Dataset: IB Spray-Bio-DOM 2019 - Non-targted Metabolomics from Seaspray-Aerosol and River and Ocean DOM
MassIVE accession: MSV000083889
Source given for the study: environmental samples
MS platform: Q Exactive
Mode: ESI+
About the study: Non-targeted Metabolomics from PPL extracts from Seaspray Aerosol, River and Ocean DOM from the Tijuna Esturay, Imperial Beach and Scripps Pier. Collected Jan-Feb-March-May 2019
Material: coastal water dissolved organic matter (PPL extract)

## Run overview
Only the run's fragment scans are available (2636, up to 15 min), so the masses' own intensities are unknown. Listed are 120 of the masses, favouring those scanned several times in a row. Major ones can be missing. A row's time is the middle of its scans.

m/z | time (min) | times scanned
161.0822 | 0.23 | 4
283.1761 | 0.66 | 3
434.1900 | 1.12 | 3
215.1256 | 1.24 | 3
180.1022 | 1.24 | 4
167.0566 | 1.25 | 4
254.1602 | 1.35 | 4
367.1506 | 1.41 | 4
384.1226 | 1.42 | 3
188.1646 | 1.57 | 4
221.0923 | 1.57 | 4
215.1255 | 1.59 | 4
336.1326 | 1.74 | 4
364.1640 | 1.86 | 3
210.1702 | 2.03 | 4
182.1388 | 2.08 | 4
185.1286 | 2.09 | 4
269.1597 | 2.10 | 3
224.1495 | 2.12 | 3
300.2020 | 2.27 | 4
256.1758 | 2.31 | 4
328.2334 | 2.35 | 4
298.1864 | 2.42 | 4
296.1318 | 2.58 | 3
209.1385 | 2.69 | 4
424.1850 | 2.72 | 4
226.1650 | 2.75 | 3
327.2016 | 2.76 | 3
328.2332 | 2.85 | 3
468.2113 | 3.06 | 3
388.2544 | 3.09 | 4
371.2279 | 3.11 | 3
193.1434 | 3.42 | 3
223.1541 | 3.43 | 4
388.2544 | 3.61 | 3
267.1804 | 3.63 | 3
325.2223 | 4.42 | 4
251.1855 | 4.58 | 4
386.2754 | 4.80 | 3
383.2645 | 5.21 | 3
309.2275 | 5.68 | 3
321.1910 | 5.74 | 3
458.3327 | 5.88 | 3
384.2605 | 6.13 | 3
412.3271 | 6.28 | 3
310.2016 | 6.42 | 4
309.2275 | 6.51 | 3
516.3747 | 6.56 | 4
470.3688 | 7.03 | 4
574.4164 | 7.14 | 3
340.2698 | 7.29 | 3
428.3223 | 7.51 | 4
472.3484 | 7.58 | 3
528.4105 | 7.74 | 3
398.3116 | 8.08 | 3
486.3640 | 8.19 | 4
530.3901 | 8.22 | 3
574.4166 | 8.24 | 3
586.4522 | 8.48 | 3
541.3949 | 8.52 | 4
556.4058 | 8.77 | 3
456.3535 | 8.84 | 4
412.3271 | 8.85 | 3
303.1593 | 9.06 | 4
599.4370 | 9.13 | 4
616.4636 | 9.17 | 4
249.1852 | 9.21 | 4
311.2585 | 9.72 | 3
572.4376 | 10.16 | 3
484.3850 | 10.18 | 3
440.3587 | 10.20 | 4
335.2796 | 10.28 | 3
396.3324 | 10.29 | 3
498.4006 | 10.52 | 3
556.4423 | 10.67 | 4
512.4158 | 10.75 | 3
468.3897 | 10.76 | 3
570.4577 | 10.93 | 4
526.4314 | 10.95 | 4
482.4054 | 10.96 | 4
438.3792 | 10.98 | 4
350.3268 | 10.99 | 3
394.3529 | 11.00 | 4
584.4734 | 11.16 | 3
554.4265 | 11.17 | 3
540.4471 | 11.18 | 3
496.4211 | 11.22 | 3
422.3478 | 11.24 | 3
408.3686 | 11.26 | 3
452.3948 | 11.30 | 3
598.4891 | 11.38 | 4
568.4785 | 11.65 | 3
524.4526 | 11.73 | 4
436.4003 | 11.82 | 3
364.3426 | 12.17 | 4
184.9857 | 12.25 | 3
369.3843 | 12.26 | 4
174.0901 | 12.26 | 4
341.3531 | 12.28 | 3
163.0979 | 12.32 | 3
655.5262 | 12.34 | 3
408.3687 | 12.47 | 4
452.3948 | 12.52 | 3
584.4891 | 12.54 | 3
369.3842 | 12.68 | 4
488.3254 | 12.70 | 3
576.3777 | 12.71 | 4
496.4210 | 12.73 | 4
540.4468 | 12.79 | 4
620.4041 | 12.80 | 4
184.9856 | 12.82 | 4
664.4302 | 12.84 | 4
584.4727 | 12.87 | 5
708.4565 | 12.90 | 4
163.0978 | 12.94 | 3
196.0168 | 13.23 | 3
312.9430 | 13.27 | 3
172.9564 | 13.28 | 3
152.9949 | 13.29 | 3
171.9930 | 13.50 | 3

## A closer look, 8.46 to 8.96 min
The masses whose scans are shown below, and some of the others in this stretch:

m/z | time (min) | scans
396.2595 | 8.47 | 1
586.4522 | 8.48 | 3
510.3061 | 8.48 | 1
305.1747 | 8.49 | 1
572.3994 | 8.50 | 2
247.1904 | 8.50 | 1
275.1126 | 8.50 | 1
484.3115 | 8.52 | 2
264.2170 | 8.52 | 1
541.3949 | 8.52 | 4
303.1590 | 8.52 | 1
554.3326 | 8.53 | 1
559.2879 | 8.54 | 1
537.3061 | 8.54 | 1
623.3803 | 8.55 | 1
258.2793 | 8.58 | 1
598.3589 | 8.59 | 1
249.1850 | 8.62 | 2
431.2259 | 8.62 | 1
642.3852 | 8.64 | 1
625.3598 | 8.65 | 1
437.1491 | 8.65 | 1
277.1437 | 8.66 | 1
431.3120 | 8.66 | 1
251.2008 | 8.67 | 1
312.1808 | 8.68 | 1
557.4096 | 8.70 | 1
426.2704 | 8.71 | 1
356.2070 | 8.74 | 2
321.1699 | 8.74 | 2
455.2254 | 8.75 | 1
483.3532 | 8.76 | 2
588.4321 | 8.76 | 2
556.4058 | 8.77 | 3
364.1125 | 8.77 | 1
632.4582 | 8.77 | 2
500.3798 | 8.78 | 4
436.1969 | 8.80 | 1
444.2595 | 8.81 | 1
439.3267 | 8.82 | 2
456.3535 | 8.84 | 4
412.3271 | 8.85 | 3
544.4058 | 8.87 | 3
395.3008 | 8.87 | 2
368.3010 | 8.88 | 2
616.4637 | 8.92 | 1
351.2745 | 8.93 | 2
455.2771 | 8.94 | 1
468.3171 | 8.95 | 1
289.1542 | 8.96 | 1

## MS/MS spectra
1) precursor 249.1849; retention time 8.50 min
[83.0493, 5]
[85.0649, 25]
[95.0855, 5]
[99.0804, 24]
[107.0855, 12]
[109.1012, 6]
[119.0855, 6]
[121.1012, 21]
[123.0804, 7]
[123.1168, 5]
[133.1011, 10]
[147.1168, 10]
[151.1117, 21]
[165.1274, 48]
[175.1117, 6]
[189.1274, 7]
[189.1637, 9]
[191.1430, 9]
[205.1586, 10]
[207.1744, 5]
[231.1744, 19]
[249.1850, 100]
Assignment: Ion formula C16H25O2+; adduct and structure open.
Assigned peaks:
  83.0493 C5H7O+
  85.0649 C5H9O+
  95.0855 C7H11+
  99.0804 C6H11O+
  107.0855 C8H11+
  109.1012 C8H13+
  119.0855 C9H11+
  121.1012 C9H13+
  123.0804 C8H11O+
  123.1168 C9H15+
  147.1168 C11H15+
  151.1117 C10H15O+ loss of C6H10O
  165.1274 C11H17O+ loss of C5H8O
  175.1117 C12H15O+ loss of C4H10O
  189.1274 C13H17O+ loss of C3H8O
  189.1637 C14H21+ loss of C2H4O2
  191.1430 C13H19O+ loss of C3H6O
  205.1586 C14H21O+ loss of C2H4O
  207.1744 C14H23O+ loss of C2H2O
  231.1744 C16H23O+ loss of H2O
  249.1850 C16H25O2+ (precursor)

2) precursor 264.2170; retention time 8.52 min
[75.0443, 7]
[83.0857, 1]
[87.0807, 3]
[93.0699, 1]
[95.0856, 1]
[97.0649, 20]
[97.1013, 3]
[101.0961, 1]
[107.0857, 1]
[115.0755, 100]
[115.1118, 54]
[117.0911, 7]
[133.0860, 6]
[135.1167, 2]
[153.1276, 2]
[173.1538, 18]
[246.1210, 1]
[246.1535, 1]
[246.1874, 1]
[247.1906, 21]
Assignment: Ion C13H30NO4+, likely [M+NH4]+ of C13H26O4; structure open.
Assigned peaks:
  75.0443 C3H7O2+
  97.0649 C6H9O+
  115.0755 C6H11O2+
  115.1118 C7H15O+
  117.0911 C6H13O2+
  173.1538 C10H21O2+ loss of C3H9NO2
  247.1906 C13H27O4+ loss of NH3

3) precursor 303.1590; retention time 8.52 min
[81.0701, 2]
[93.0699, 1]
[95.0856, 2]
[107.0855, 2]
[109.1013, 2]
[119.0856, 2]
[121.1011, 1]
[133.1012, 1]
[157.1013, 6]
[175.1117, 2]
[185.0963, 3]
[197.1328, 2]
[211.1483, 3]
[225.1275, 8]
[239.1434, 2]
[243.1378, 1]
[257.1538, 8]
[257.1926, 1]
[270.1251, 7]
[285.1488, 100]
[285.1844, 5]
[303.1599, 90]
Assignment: Ion formula C18H23O4+; adduct and structure open.
Assigned peaks:
  157.1013 C12H13+
  225.1275 C16H17O+ loss of C2H6O3
  257.1538 C17H21O2+ loss of CH2O2
  285.1488 C18H21O3+ loss of H2O
  303.1599 C18H23O4+ (precursor)

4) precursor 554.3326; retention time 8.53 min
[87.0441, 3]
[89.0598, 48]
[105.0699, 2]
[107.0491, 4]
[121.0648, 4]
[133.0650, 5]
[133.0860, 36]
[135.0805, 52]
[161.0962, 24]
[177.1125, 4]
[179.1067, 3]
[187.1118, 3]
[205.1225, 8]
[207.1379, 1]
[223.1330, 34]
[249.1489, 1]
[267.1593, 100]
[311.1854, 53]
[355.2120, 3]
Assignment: Ion C29H48NO9+, likely [M+NH4]+ of C29H44O9; structure open.
Chance of each structure for C29H44O9 [M+NH4]+:
  CC(C)(c1ccc(OCCOCCOCCO)cc1)c1ccc(OCCOCCOCCOCCO)cc1 (in silico) 0.16
  CC(C)(c1ccc(OCCOCCOCCO)cc1)c1ccc(OCCOCCOCCO)c(CCO)c1 0.06
  not listed 0.78
Assigned peaks:
  89.0598 C4H9O2+
  133.0650 C9H9O+
  135.0805 C9H11O+
  161.0962 C11H13O+
  177.1125 C8H17O4+
  205.1225 C13H17O2+
  223.1330 C13H19O3+
  267.1593 C15H23O4+
  311.1854 C17H27O5+

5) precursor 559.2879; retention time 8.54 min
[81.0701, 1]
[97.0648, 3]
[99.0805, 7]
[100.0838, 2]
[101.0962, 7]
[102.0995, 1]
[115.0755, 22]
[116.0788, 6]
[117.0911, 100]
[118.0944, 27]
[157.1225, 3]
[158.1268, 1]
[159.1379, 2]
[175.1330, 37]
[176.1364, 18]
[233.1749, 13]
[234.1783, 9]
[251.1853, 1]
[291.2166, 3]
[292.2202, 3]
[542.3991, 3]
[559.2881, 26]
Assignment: Elutes with scan 4, and together they fit one molecule, C29H44O9, as [M+NH4]+ there and [M+Na]+ here. The ion is then C29H44NaO9+.
Assigned peaks:
  99.0805 C6H11O+
  101.0962 C6H13O+
  115.0755 C6H11O2+
  117.0911 C6H13O2+
  175.1330 C9H19O3+
  233.1749 C12H25O4+
  559.2881 C29H44NaO9+ (precursor)

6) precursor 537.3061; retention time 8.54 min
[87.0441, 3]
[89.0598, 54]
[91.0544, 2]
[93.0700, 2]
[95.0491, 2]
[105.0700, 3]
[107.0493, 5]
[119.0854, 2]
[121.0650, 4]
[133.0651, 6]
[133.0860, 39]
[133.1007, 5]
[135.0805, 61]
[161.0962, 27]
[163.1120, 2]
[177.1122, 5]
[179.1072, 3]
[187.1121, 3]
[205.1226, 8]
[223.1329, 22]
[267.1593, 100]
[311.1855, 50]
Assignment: Comes out with scan 4, and together they fit one molecule, C29H44O9, as [M+NH4]+ there and [M+H]+ here. That would make the ion C29H45O9+.
Chance of each structure for C29H44O9 [M+H]+:
  CC(C)(c1ccc(OCCOCCOCCO)cc1)c1ccc(OCCOCCOCCOCCO)cc1 (in silico) 0.19
  CC(C)(c1ccc(OCCOCCOCCO)cc1)c1ccc(OCCOCCOCCO)c(CCO)c1 0.07
  not listed 0.74
Assigned peaks:
  89.0598 C4H9O2+
  107.0493 C7H7O+
  121.0650 C8H9O+
  133.0651 C9H9O+
  135.0805 C9H11O+
  161.0962 C11H13O+
  177.1122 C8H17O4+
  205.1226 C13H17O2+
  223.1329 C13H19O3+
  267.1593 C15H23O4+
  311.1855 C17H27O5+

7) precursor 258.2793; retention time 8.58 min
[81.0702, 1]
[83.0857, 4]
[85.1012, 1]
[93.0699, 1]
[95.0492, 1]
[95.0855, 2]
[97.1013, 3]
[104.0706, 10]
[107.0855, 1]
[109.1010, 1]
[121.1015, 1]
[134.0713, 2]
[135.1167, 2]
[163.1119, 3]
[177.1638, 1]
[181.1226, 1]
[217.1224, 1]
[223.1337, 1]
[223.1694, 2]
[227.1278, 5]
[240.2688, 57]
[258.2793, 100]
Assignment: Ion C16H36NO+, likely [M+H]+ of C16H35NO; structure open.
Chance of each structure for C16H35NO [M+H]+:
  1-aminohexadecan-2-ol, CCCCCCCCCCCCCCC(O)CN 0.45
  not listed 0.55
Assigned peaks:
  83.0857 C6H11+
  97.1013 C7H13+
  240.2688 C16H34N+ loss of H2O
  258.2793 C16H36NO+ (precursor)

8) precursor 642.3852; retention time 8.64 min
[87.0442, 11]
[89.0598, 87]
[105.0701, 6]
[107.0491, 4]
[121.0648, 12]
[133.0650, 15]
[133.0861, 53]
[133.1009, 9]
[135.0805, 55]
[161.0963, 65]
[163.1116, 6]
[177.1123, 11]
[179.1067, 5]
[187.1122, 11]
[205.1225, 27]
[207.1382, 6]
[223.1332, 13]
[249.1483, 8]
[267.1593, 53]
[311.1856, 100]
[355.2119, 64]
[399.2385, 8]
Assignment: Ion C33H56NO11+, likely [M+NH4]+ of C33H52O11; structure open.
Chance of each structure for C33H52O11 [M+NH4]+:
  CC(C)(c1ccc(OCCOCCOCCOCCO)cc1)c1ccc(OCCOCCOCCOCCOCCO)cc1 (in silico) 0.19
  not listed 0.81
Assigned peaks:
  87.0442 C4H7O2+
  89.0598 C4H9O2+
  105.0701 C8H9+
  107.0491 C7H7O+
  121.0648 C8H9O+
  133.0650 C9H9O+
  135.0805 C9H11O+
  161.0963 C11H13O+
  163.1116 C11H15O+
  177.1123 C8H17O4+
  179.1067 C11H15O2+
  187.1122 C13H15O+
  205.1225 C13H17O2+
  207.1382 C13H19O2+
  223.1332 C13H19O3+
  249.1483 C15H21O3+
  267.1593 C15H23O4+
  311.1856 C17H27O5+
  355.2119 C19H31O6+
  399.2385 C21H35O7+

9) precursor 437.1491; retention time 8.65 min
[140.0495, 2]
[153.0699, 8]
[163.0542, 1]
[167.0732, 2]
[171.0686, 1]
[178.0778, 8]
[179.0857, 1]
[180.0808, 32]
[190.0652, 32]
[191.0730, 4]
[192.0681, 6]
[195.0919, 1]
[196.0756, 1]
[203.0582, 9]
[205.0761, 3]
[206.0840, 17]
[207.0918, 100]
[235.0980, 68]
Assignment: Level 2: Losartan carboxylic acid | C22H21ClN6O2 | [M+H]+ | CCCCc1nc(Cl)c(C(=O)O)n1Cc1ccc(-c2ccccc2-c2nn[nH]n2)cc1.
Assigned peaks:
  140.0495 C10H6N+
  153.0699 C12H9+
  163.0542 C13H7+
  171.0686 C8H12ClN2+
  179.0857 C14H11+
  180.0808 C13H10N+
  190.0652 C14H8N+
  195.0919 C13H11N2+
  196.0756 C13H10NO+
  203.0582 C8H12ClN2O2+ from *n1c(CCCC)nc(Cl)c1C(=O)O
  205.0761 C14H9N2+
  206.0840 C14H10N2+•
  207.0918 C14H11N2+
  235.0980 C14H11N4+ from *Cc1ccc(-c2ccccc2-c2nn[nH]n2)cc1

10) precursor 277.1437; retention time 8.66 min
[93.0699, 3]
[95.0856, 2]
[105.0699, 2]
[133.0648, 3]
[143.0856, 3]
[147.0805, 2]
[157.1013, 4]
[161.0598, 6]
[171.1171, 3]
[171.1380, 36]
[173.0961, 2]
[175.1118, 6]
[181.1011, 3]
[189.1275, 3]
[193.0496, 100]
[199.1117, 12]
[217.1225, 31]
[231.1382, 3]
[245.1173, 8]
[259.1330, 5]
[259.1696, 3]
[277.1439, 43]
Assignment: Ion formula C16H21O4+; adduct and structure open.
Assigned peaks:
  157.1013 C12H13+
  161.0598 C10H9O2+
  175.1118 C12H15O+
  193.0496 C10H9O4+ loss of C6H12
  199.1117 C14H15O+ loss of C2H6O3
  217.1225 C14H17O2+ loss of C2H4O2
  245.1173 C15H17O3+ loss of CH4O
  259.1330 C16H19O3+ loss of H2O
  277.1439 C16H21O4+ (precursor)

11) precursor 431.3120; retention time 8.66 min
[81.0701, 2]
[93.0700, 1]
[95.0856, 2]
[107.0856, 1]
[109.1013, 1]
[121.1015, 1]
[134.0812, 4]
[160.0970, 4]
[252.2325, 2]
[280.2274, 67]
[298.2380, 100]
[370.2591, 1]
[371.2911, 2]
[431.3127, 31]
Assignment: Ion C22H43N2O6+, likely [M+H]+ of C22H42N2O6; structure open.
Chance of each structure for C22H42N2O6 [M+H]+:
  O=C(O)CCCCCCCCCCCCCC(=O)NCCN(CCO)CCC(=O)O (in silico) 0.09
  CCCCCCCCCCC(CCC(=O)O)C(=O)NCCN(CCO)CCC(=O)O 0.07
  not listed 0.84
Assigned peaks:
  134.0812 C5H12NO3+
  160.0970 C7H14NO3+
  280.2274 C17H30NO2+
  298.2380 C17H32NO3+
  431.3127 C22H43N2O6+ (precursor)

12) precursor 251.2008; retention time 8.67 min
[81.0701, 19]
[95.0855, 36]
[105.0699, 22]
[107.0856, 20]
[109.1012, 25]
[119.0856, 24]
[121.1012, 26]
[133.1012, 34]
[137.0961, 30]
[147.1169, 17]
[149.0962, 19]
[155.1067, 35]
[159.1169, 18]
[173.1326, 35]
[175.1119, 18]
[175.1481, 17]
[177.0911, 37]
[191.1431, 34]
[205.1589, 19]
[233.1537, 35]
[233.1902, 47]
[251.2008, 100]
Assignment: Ion formula C16H27O2+; adduct and structure open.
Assigned peaks:
  81.0701 C6H9+
  95.0855 C7H11+
  105.0699 C8H9+
  107.0856 C8H11+
  109.1012 C8H13+
  119.0856 C9H11+
  121.1012 C9H13+
  137.0961 C9H13O+
  147.1169 C11H15+
  149.0962 C10H13O+
  155.1067 C9H15O2+ loss of C7H12
  173.1326 C13H17+
  175.1481 C13H19+ loss of C3H8O2
  191.1431 C13H19O+ loss of C3H8O
  205.1589 C14H21O+ loss of C2H6O
  233.1902 C16H25O+ loss of H2O
  251.2008 C16H27O2+ (precursor)

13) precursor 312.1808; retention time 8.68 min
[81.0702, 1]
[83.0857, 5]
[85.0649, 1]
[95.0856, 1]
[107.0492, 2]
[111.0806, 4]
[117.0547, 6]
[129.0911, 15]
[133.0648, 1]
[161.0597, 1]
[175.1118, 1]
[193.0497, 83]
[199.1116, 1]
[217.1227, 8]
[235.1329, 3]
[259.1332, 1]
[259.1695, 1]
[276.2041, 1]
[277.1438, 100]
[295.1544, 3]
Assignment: Ion C16H26NO5+, likely [M+NH4]+ of C16H22O5; structure open.
Assigned peaks:
  83.0857 C6H11+
  117.0547 C5H9O3+
  129.0911 C7H13O2+
  217.1227 C14H17O2+
  277.1438 C16H21O4+ loss of H2O + NH3

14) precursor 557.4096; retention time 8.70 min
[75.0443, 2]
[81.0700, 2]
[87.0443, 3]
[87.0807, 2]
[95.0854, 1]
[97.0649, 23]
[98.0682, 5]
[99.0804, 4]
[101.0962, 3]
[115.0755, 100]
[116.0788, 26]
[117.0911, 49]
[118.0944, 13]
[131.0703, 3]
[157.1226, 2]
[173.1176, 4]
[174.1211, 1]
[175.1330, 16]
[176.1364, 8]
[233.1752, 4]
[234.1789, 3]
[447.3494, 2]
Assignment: Ion C27H58NO10+, likely [M+NH4]+ of C27H54O10; structure open. What was isolated is the M+1 isotope of that ion.

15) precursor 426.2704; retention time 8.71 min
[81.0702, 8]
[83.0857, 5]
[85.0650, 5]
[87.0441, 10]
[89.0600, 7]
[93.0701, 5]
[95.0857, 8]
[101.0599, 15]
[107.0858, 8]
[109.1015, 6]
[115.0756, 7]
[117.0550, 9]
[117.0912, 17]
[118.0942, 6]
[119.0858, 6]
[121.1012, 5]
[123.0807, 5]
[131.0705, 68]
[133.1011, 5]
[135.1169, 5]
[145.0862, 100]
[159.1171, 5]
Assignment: Ion C19H40NO9+, likely [M+NH4]+ of C19H36O9; structure open.
Assigned peaks:
  81.0702 C6H9+
  83.0857 C6H11+
  85.0650 C5H9O+
  87.0441 C4H7O2+
  89.0600 C4H9O2+
  93.0701 C7H9+
  95.0857 C7H11+
  101.0599 C5H9O2+
  107.0858 C8H11+
  109.1015 C8H13+
  115.0756 C6H11O2+
  117.0550 C5H9O3+
  117.0912 C6H13O2+
  119.0858 C9H11+
  121.1012 C9H13+
  123.0807 C8H11O+
  131.0705 C6H11O3+
  135.1169 C10H15+
  145.0862 C7H13O3+
  159.1171 C12H15+

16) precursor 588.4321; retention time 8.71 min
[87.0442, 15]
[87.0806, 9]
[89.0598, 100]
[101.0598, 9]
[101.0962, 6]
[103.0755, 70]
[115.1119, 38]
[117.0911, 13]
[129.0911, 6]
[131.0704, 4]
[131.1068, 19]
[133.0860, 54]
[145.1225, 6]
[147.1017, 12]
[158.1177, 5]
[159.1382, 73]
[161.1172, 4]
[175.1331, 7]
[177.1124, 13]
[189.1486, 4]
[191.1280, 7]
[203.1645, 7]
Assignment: Ion C28H62NO11+, likely [M+NH4]+ of C28H58O11; structure open. Likely class: Organooxygen compounds.
Chance of each structure for C28H58O11 [M+NH4]+:
  CCC(C)COCCOCCOCCOCCOCCOCCOCCOCCOCCOCCOC(C)C 0.10
  CCCCOCCOCCOCCOCCOCCOCCOCCOCCOCCOCCOCCCC 0.05
  not listed 0.85
Assigned peaks:
  87.0442 C4H7O2+
  87.0806 C5H11O+
  89.0598 C4H9O2+
  101.0598 C5H9O2+
  101.0962 C6H13O+
  103.0755 C5H11O2+
  115.1119 C7H15O+
  117.0911 C6H13O2+
  129.0911 C7H13O2+
  131.1068 C7H15O2+
  145.1225 C8H17O2+
  147.1017 C7H15O3+
  158.1177 C8H16NO2+
  159.1382 C9H19O2+
  161.1172 C8H17O3+
  175.1331 C9H19O3+
  177.1124 C8H17O4+
  191.1280 C9H19O4+
  203.1645 C11H23O3+

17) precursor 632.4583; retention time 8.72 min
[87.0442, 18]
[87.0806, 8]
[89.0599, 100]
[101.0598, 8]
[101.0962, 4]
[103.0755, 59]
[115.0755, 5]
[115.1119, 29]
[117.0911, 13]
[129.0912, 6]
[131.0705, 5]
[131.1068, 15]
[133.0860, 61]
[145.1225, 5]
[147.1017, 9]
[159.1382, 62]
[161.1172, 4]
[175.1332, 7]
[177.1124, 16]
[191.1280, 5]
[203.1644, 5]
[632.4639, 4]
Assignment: Ion C30H66NO12+, likely [M+NH4]+ of C30H62O12; structure open. Likely class: Organooxygen compounds.
Assigned peaks:
  87.0442 C4H7O2+
  87.0806 C5H11O+
  89.0599 C4H9O2+
  101.0598 C5H9O2+
  101.0962 C6H13O+
  103.0755 C5H11O2+
  115.0755 C6H11O2+
  115.1119 C7H15O+
  117.0911 C6H13O2+
  129.0912 C7H13O2+
  131.0705 C6H11O3+
  131.1068 C7H15O2+
  145.1225 C8H17O2+
  147.1017 C7H15O3+
  159.1382 C9H19O2+
  175.1332 C9H19O3+
  177.1124 C8H17O4+
  191.1280 C9H19O4+
  203.1644 C11H23O3+
  632.4639 C30H66NO12+ (precursor)

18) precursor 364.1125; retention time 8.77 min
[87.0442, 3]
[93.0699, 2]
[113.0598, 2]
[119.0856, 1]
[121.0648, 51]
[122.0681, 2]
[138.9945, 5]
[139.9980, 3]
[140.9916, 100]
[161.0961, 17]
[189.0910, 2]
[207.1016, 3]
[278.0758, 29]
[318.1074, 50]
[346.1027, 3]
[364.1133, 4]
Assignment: Losses from the precursor: CH2O2 to 318.1074. Candidate ion formulas, none certain: C17H19FN3O3S+ 0.80. If right, neutral C17H18FN3O3S, [M+H]+. If C17H19FN3O3S+: assigned ions: 318.1074 C16H17FN3OS+, 161.0961 C11H13O+, 140.9916 C5H2FN2S+, 121.0648 C8H9O+. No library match.

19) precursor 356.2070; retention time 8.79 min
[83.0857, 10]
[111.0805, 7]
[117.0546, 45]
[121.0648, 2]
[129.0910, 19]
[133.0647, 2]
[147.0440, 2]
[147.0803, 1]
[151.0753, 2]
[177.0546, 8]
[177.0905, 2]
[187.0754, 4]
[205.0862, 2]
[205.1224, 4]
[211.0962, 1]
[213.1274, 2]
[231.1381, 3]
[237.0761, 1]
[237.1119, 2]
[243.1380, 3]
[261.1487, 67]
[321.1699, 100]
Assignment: Ion C18H30NO6+, likely [M+NH4]+ of C18H26O6; structure open.
Assigned peaks:
  83.0857 C6H11+
  111.0805 C7H11O+
  117.0546 C5H9O3+
  129.0910 C7H13O2+
  177.0546 C10H9O3+
  205.1224 C13H17O2+
  261.1487 C16H21O3+
  321.1699 C18H25O5+ loss of H2O + NH3

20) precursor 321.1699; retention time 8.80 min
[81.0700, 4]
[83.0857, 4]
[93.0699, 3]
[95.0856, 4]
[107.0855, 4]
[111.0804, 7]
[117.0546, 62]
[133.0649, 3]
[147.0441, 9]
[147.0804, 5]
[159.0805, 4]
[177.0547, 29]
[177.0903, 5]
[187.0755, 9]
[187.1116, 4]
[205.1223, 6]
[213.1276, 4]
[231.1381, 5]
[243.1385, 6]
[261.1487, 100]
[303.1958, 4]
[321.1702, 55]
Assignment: Appears at about the same time as scan 19, and together they fit one molecule, C18H26O6, as [M+NH4]+ there and [M+H-H2O]+ here. The ion is then C18H25O5+.
Assigned peaks:
  83.0857 C6H11+
  111.0804 C7H11O+
  117.0546 C5H9O3+
  147.0441 C9H7O2+
  147.0804 C10H11O+
  159.0805 C11H11O+
  177.0547 C10H9O3+
  177.0903 C11H13O2+
  187.0755 C12H11O2+
  205.1223 C13H17O2+
  231.1381 C15H19O2+ loss of C3H6O3
  243.1385 C16H19O2+ loss of C2H6O3
  261.1487 C16H21O3+ loss of C2H4O2
  321.1702 C18H25O5+ (precursor)

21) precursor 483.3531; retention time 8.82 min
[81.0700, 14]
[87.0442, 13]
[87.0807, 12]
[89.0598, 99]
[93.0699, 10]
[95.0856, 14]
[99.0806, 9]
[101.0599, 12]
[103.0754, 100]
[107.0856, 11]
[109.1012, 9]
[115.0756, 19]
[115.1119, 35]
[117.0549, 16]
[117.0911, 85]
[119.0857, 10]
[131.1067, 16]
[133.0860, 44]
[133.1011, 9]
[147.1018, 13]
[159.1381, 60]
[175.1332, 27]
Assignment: Ion C24H51O9+, likely [M+H]+ of C24H50O9; structure open.
Assigned peaks:
  81.0700 C6H9+
  87.0442 C4H7O2+
  87.0807 C5H11O+
  89.0598 C4H9O2+
  93.0699 C7H9+
  95.0856 C7H11+
  99.0806 C6H11O+
  101.0599 C5H9O2+
  103.0754 C5H11O2+
  107.0856 C8H11+
  109.1012 C8H13+
  115.0756 C6H11O2+
  115.1119 C7H15O+
  117.0549 C5H9O3+
  117.0911 C6H13O2+
  119.0857 C9H11+
  131.1067 C7H15O2+
  147.1018 C7H15O3+
  159.1381 C9H19O2+
  175.1332 C9H19O3+

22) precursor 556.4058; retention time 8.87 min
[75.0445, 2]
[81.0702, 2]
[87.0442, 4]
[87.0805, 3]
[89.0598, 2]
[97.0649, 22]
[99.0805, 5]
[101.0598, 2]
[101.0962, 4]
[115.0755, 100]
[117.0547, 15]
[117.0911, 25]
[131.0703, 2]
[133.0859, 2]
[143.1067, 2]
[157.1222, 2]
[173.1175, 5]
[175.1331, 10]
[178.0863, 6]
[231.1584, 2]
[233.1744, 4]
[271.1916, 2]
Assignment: Ion C27H58NO10+, likely [M+NH4]+ of C27H54O10; structure open.
Assigned peaks:
  87.0442 C4H7O2+
  97.0649 C6H9O+
  99.0805 C6H11O+
  101.0962 C6H13O+
  115.0755 C6H11O2+
  117.0547 C5H9O3+
  117.0911 C6H13O2+
  173.1175 C9H17O3+
  175.1331 C9H19O3+
  178.0863 C10H12NO2+

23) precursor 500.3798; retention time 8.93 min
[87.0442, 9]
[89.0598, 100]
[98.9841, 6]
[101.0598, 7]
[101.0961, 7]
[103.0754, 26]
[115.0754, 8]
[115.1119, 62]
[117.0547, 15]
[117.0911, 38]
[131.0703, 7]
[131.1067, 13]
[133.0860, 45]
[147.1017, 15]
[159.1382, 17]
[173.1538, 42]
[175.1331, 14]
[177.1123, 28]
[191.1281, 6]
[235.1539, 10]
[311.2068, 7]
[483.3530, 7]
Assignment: Ion C24H54NO9+, likely [M+NH4]+ of C24H50O9; structure open. Likely class: Organooxygen compounds.
Assigned peaks:
  87.0442 C4H7O2+
  89.0598 C4H9O2+
  101.0598 C5H9O2+
  101.0961 C6H13O+
  103.0754 C5H11O2+
  115.0754 C6H11O2+
  115.1119 C7H15O+
  117.0547 C5H9O3+
  117.0911 C6H13O2+
  131.0703 C6H11O3+
  131.1067 C7H15O2+
  147.1017 C7H15O3+
  159.1382 C9H19O2+
  173.1538 C10H21O2+
  175.1331 C9H19O3+
  177.1123 C8H17O4+
  191.1281 C9H19O4+
  235.1539 C11H23O5+
  311.2068 C14H31O7+
  483.3530 C24H51O9+ loss of NH3

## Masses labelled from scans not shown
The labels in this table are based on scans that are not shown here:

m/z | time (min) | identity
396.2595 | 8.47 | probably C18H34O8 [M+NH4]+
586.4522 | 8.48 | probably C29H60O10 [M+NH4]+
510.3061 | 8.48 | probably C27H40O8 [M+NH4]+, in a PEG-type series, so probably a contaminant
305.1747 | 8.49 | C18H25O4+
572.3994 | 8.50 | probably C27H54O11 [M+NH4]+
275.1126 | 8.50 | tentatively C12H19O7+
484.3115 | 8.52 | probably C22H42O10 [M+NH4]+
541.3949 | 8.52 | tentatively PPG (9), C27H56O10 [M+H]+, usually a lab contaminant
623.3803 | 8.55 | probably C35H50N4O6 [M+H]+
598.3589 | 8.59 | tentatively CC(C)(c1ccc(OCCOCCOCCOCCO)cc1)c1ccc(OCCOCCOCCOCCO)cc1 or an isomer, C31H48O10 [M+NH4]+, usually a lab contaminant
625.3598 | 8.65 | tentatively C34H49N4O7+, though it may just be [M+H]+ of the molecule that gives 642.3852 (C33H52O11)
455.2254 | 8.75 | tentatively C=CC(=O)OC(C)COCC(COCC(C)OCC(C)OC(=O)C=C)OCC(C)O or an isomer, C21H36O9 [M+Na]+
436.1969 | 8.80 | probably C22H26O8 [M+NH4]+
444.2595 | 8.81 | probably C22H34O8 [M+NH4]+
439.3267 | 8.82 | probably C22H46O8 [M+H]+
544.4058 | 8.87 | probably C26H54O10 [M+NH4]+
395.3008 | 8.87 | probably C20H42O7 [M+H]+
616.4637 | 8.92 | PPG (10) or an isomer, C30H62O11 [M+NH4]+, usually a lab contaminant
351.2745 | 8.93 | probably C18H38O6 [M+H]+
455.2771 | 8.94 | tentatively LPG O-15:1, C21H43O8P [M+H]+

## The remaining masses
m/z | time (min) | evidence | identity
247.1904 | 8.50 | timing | probably [M+H]+ of the molecule that gives 264.2170 (C13H26O4)
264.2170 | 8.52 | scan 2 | probably C13H26O4 [M+NH4]+
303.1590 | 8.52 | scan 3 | C18H23O4+
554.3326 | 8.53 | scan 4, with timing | probably [M+NH4]+ of the molecule that gives 537.3061 (C29H44O9)
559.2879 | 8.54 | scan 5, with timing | probably [M+Na]+ of the molecule that gives 537.3061 (C29H44O9)
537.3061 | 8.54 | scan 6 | probably C29H44O9 [M+H]+
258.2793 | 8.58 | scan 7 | probably C16H35NO [M+H]+
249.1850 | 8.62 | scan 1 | C16H25O2+
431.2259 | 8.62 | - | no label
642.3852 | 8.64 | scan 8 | probably C33H52O11 [M+NH4]+, in a PEG-type series, so probably a contaminant
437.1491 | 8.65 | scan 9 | putatively Losartan carboxylic acid, C22H21ClN6O2 [M+H]+
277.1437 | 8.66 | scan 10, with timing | probably [M+H-H2O]+ of the molecule that gives 312.1808 (C16H22O5)
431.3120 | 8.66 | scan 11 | probably C22H42N2O6 [M+H]+
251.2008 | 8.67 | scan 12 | C16H27O2+
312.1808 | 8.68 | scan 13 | probably C16H22O5 [M+NH4]+
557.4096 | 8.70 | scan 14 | perhaps an isotope peak of C27H58NO10+
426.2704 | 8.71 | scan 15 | probably C19H36O9 [M+NH4]+
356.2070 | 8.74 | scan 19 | probably C18H26O6 [M+NH4]+
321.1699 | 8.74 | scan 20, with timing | probably [M+H-H2O]+ of the molecule that gives 356.2070 (C18H26O6)
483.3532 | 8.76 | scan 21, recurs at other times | probably C24H50O9 [M+H]+ (perhaps background, or a peak's tail)
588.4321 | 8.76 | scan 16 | probably C28H58O11 [M+NH4]+
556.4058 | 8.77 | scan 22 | probably C27H54O10 [M+NH4]+
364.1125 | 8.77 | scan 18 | no label
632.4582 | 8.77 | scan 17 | probably C30H62O12 [M+NH4]+
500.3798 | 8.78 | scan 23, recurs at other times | probably C24H50O9 [M+NH4]+ (perhaps background, or a peak's tail)
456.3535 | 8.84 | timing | probably [M+NH4]+ of the molecule that gives 439.3267 (C22H46O8)
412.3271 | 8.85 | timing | probably [M+NH4]+ of the molecule that gives 395.3008 (C20H42O7)
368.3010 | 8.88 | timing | probably [M+NH4]+ of the molecule that gives 351.2745 (C18H38O6)
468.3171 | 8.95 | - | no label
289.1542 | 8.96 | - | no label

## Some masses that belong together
- At 8.52 min, 2 masses probably come from one molecule, C13H26O4: 264.2170 [M+NH4]+ and 247.1904 [M+H]+.
- At 8.54 min, 3 masses probably come from one molecule, C29H44O9: 537.3061 [M+H]+, 559.2879 [M+Na]+ and 554.3326 [M+NH4]+.
- At 8.68 min, 2 masses probably come from one molecule, C16H22O5: 312.1808 [M+NH4]+ and 277.1437 [M+H-H2O]+.
- At 8.74 min, 2 masses probably come from one molecule, C18H26O6: 356.2070 [M+NH4]+ and 321.1699 [M+H-H2O]+.
- At 8.82 min, 2 masses probably come from one molecule, C22H46O8: 439.3267 [M+H]+ and 456.3535 [M+NH4]+.
- At 8.87 min, 2 masses probably come from one molecule, C20H42O7: 395.3008 [M+H]+ and 412.3271 [M+NH4]+.
- At 8.93 min, 2 masses probably come from one molecule, C18H38O6: 351.2745 [M+H]+ and 368.3010 [M+NH4]+.